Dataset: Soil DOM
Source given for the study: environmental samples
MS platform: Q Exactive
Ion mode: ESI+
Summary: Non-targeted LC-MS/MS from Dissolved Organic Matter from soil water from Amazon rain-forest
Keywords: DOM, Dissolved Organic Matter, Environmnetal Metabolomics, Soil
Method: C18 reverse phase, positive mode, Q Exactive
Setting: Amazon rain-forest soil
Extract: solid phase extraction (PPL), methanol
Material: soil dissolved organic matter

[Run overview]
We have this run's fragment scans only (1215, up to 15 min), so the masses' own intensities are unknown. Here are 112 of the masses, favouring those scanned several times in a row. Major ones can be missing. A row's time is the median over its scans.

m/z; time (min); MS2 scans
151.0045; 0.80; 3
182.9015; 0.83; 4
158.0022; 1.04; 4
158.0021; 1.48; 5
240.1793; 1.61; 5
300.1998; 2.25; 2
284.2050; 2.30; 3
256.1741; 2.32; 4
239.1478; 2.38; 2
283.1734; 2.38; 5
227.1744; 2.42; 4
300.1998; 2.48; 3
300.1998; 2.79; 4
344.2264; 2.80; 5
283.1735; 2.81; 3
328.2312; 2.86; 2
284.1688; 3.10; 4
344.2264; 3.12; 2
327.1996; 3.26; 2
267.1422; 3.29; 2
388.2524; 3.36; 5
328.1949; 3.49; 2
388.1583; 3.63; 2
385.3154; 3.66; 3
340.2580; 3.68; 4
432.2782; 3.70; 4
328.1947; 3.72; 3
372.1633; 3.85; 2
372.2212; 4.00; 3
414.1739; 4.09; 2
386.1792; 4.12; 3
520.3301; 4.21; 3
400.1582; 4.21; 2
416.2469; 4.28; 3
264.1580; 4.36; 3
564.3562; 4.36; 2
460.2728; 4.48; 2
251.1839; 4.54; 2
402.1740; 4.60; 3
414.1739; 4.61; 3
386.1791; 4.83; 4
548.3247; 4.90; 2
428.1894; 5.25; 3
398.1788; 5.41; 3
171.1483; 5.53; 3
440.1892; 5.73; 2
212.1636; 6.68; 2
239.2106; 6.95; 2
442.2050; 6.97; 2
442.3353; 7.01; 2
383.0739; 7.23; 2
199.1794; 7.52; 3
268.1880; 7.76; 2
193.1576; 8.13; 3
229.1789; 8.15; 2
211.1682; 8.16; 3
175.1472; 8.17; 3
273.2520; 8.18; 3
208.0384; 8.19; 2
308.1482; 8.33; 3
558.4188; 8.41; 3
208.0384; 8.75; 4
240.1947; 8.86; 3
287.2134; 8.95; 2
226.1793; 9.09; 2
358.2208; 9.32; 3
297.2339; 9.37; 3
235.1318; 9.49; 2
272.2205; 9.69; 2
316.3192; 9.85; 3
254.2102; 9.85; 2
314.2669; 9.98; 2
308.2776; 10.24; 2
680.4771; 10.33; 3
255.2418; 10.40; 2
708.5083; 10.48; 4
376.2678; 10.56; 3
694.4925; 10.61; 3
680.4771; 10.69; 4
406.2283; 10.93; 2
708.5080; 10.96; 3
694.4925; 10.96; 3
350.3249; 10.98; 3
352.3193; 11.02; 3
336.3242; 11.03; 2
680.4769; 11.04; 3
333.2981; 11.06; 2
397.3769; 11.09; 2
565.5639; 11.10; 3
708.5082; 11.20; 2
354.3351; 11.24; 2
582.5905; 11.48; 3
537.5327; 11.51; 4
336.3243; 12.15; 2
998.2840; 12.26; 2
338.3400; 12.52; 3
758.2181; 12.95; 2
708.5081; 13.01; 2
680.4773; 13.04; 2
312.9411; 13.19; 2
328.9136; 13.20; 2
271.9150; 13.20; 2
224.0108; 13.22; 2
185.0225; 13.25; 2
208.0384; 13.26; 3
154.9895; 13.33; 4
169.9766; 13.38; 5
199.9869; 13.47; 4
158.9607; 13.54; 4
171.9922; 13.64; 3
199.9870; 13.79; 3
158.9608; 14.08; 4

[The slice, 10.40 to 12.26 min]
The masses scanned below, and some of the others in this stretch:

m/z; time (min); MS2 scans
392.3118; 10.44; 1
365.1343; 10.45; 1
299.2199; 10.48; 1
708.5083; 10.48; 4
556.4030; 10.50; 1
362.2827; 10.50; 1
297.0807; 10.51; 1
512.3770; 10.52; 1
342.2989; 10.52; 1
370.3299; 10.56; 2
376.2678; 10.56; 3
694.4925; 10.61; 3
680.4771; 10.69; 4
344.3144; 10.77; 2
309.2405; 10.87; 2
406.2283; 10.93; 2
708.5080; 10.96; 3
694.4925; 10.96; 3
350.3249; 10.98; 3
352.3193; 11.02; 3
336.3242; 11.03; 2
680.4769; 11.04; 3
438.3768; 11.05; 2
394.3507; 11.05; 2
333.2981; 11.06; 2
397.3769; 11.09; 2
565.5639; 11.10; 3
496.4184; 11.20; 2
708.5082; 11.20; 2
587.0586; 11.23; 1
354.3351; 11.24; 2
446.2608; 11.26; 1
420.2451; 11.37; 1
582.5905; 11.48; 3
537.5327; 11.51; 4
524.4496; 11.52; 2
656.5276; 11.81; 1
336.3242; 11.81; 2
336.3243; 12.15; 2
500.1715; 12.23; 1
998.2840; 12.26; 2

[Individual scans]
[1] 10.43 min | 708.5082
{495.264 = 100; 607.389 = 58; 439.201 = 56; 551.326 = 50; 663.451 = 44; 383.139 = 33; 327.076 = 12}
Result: Mass differences fit C2H7N to 663.451. Tentative formulas, best first: C44H71NO4P+ 0.13. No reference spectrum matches.

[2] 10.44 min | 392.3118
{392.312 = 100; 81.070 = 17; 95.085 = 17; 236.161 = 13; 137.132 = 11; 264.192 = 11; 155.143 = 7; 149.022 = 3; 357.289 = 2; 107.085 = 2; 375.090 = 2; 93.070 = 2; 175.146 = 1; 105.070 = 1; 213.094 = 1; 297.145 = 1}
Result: Ion C22H43NNaO3+, likely [M+Na]+ of C22H43NO3; structure open. This ion alone may not settle the call. (p = 0.76).
Peaks: 81.070 C6H9+; 93.070 C7H9+; 95.085 C7H11+; 105.070 C8H9+; 107.085 C8H11+; 137.132 C10H17+; 155.143 C10H19O+; 175.146 C13H19+; 236.161 C12H23NNaO2+; 264.192 C14H27NNaO2+; 392.312 precursor

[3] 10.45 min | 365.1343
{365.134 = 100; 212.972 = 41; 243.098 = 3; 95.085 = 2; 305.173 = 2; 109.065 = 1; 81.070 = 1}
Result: Ion formula C20H22NaO5+; adduct and structure open. This ion alone may not settle the call.

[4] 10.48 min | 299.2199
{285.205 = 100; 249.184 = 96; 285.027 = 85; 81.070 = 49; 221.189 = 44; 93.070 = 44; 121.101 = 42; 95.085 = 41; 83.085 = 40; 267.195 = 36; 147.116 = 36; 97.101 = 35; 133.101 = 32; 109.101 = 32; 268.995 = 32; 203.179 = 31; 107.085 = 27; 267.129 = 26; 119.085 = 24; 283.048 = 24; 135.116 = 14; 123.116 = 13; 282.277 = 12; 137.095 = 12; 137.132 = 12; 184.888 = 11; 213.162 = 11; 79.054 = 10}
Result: Tentatively the lipid FA 16:2;O2 methyl ester (C17H30O4, [M+H]+). (p = 0.53).
Peaks: 79.054 C6H7+; 81.070 C6H9+; 83.085 C6H11+; 93.070 C7H9+; 95.085 C7H11+; 97.101 C7H13+; 107.085 C8H11+; 109.101 C8H13+; 119.085 C9H11+; 121.101 C9H13+; 123.116 C9H15+; 133.101 C10H13+; 135.116 C10H15+; 137.095 C9H13O+; 137.132 C10H17+; 147.116 C11H15+; 203.179 C15H23+; 213.162 C16H21+; 221.189 C15H25O+; 249.184 C16H25O2+; 267.195 C16H27O3+; 285.205 C16H29O4+

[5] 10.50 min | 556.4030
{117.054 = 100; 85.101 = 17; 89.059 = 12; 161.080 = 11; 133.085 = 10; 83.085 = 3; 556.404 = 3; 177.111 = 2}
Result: [M+NH4]+ of C27H54O10; a weak lead is CCCCCCCCCCOCCOCCOCCOCCOCCOCCOCCOCC(=O)OC or something close to it. (p = 0.60). Class: Carboxylic acids and derivatives.
Peaks: 85.101 C6H13+; 89.059 C4H9O2+; 117.054 C5H9O3+; 133.085 C6H13O3+; 161.080 C7H13O4+; 556.404 precursor

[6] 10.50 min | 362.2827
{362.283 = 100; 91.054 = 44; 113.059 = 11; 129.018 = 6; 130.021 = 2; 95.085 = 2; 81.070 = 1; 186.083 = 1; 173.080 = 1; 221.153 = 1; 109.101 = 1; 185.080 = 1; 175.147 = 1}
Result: Tentative formulas, best first: C26H36N+ 0.52. If C26H36N+: assigned product ions: 95.085 C7H11+, 91.054 C7H7+. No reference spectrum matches.

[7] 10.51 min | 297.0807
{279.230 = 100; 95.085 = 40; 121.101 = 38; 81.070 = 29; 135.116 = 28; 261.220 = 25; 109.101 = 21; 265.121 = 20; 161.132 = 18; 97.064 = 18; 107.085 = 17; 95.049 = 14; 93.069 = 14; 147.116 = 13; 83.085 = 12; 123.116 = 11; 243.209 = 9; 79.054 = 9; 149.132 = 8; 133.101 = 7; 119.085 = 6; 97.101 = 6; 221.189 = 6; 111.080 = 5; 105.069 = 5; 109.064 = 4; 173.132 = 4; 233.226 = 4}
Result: Small ions: 105.069 C8H9+, 97.101 C7H13+, 97.064 C6H9O+, 95.085 C7H11+, 95.049 C6H7O+, 93.069 C7H9+, 83.085 C6H11+, 81.070 C6H9+, 79.054 C6H7+. Formula: undetermined. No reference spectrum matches.

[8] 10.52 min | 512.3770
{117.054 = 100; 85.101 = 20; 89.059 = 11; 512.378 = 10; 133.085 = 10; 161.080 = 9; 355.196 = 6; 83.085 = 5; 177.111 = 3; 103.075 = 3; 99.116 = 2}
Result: [M+NH4]+ of C25H50O9; probably CCCCCCCCCCOCCOCCOCCOCCOCCOCCOCC(=O)OC or a near isomer. (p = 0.74). Class: Carboxylic acids and derivatives.
Peaks: 83.085 C6H11+; 85.101 C6H13+; 89.059 C4H9O2+; 117.054 C5H9O3+; 133.085 C6H13O3+; 161.080 C7H13O4+; 512.378 precursor

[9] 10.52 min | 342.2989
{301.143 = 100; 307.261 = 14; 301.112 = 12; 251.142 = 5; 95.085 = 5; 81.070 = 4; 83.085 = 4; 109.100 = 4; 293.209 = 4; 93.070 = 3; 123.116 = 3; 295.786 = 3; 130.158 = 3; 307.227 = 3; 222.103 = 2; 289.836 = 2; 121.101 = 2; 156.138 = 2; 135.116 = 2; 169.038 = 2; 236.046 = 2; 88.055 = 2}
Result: Ion formula C20H40NO3+; adduct and structure open. A better scan would help confirm this. Some main peaks are unassigned, so the spectrum may be mixed.

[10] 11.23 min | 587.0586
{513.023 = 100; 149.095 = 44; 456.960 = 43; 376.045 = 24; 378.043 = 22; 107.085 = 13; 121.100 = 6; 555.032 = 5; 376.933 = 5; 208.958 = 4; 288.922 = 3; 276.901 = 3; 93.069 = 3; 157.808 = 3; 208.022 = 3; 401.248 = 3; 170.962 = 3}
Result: Small ions: 149.095 C10H13O+, 121.100 C9H13+, 107.085 C8H11+. Formula: undetermined. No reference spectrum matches.

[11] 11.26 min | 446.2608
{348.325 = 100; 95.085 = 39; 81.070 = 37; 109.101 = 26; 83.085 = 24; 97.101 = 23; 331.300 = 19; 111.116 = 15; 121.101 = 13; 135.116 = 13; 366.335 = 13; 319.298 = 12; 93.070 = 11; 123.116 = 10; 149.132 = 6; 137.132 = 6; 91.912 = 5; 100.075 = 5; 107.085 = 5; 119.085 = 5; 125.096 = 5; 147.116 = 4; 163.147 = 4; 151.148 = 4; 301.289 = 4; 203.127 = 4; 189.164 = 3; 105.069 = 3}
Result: Small ions: 149.132 C11H17+, 137.132 C10H17+, 135.116 C10H15+, 123.116 C9H15+, 121.101 C9H13+, 111.116 C8H15+, 109.101 C8H13+, 100.075 C5H10NO+, 97.101 C7H13+, 95.085 C7H11+, 93.070 C7H9+, 83.085 C6H11+, 81.070 C6H9+. Formula: undetermined. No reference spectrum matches.

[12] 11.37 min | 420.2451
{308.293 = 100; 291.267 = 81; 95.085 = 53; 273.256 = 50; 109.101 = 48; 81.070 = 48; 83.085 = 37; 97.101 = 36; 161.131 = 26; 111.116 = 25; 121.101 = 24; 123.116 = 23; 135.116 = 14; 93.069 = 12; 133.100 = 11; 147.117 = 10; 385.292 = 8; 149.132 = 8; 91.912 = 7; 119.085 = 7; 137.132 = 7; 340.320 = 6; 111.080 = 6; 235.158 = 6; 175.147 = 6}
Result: Small ions: 161.131 C12H17+, 149.132 C11H17+, 137.132 C10H17+, 135.116 C10H15+, 133.100 C10H13+, 123.116 C9H15+, 121.101 C9H13+, 119.085 C9H11+, 111.116 C8H15+, 111.080 C7H11O+, 109.101 C8H13+, 97.101 C7H13+, 95.085 C7H11+, 93.069 C7H9+, 83.085 C6H11+, 81.070 C6H9+. Formula: undetermined. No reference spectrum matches.

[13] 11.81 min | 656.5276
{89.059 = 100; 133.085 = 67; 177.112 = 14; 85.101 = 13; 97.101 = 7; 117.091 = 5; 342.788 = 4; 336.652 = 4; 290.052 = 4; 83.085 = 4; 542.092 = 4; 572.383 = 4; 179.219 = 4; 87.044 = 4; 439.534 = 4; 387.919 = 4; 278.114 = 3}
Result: [M+NH4]+ of C34H70O10; a weak lead is CCCCCCCCCCCCCCCCOCCOCCOCCOCCOCCOCCOCCOCCOCCO or something close to it. (p = 0.65). Class: Organooxygen compounds.
Peaks: 85.101 C6H13+; 97.101 C7H13+; 117.091 C6H13O2+

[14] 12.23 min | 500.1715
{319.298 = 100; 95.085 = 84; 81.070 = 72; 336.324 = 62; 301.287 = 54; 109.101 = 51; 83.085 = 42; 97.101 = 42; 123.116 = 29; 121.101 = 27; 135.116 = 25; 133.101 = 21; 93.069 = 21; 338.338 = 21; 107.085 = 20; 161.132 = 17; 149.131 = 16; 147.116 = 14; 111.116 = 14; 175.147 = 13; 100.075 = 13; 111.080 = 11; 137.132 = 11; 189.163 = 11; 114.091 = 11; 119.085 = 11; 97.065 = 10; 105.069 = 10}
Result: Small ions: 161.132 C12H17+, 149.131 C11H17+, 147.116 C11H15+, 137.132 C10H17+, 135.116 C10H15+, 133.101 C10H13+, 123.116 C9H15+, 121.101 C9H13+, 119.085 C9H11+, 114.091 C6H12NO+, 111.116 C8H15+, 111.080 C7H11O+, 109.101 C8H13+, 107.085 C8H11+, 105.069 C8H9+, 100.075 C5H10NO+, 97.101 C7H13+, 97.065 C6H9O+, 95.085 C7H11+, 93.069 C7H9+, 83.085 C6H11+, 81.070 C6H9+. Formula: undetermined. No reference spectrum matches.

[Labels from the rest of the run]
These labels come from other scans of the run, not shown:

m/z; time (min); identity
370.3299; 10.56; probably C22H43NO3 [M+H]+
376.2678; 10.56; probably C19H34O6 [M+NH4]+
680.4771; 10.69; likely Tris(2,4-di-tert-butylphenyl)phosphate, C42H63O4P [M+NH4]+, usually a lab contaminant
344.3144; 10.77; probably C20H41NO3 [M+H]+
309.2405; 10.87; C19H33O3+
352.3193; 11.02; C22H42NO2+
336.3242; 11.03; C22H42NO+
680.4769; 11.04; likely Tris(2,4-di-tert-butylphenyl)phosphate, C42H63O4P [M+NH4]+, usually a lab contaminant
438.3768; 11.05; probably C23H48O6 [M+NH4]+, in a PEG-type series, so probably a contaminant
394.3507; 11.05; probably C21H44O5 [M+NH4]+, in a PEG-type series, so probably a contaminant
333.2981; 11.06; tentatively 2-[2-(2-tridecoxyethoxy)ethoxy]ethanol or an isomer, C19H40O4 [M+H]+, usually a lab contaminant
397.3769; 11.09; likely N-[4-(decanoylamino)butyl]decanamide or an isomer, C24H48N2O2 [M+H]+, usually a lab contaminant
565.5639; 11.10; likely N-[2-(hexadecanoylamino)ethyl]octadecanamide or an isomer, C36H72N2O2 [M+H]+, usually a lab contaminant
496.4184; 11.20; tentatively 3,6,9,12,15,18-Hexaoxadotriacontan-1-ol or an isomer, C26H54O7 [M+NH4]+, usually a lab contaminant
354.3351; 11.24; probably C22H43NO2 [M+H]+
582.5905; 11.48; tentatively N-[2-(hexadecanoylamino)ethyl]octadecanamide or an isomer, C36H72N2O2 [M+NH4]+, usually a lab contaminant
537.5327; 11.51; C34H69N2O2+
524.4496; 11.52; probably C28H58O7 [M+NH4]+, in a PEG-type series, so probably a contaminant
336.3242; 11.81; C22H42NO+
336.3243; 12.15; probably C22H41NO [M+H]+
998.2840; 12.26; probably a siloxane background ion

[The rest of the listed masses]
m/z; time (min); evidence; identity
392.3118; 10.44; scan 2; probably C22H43NO3 [M+Na]+
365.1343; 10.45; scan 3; probably C20H22NaO5+
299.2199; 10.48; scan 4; tentatively FA 16:2;O2 methyl ester, C17H30O4 [M+H]+
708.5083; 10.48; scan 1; unknown
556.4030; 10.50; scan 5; tentatively CCCCCCCCCCOCCOCCOCCOCCOCCOCCOCCOCC(=O)OC or an isomer, C27H54O10 [M+NH4]+, usually a lab contaminant
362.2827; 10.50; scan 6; unknown
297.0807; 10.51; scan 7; unknown
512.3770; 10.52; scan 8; likely CCCCCCCCCCOCCOCCOCCOCCOCCOCCOCC(=O)OC or an isomer, C25H50O9 [M+NH4]+, usually a lab contaminant
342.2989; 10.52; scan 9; probably C20H40NO3+ (the spectrum may be mixed)
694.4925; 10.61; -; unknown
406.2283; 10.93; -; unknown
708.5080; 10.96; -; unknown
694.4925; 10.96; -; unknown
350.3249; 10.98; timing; probably [M+NH4]+ of the molecule that gives 333.2981 (tentatively 2-[2-(2-tridecoxyethoxy)ethoxy]ethanol or an isomer), usually a lab contaminant
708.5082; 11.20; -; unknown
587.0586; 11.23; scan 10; unknown
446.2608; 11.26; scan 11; unknown
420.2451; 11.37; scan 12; unknown
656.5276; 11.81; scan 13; tentatively CCCCCCCCCCCCCCCCOCCOCCOCCOCCOCCOCCOCCOCCOCCO or an isomer, C34H70O10 [M+NH4]+, usually a lab contaminant
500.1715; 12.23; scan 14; unknown

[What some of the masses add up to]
- At 11.06 min, 2 masses probably come from one molecule, tentatively 2-[2-(2-tridecoxyethoxy)ethoxy]ethanol or an isomer (C19H40O4), usually a lab contaminant: 333.2981 [M+H]+ and 350.3249 [M+NH4]+.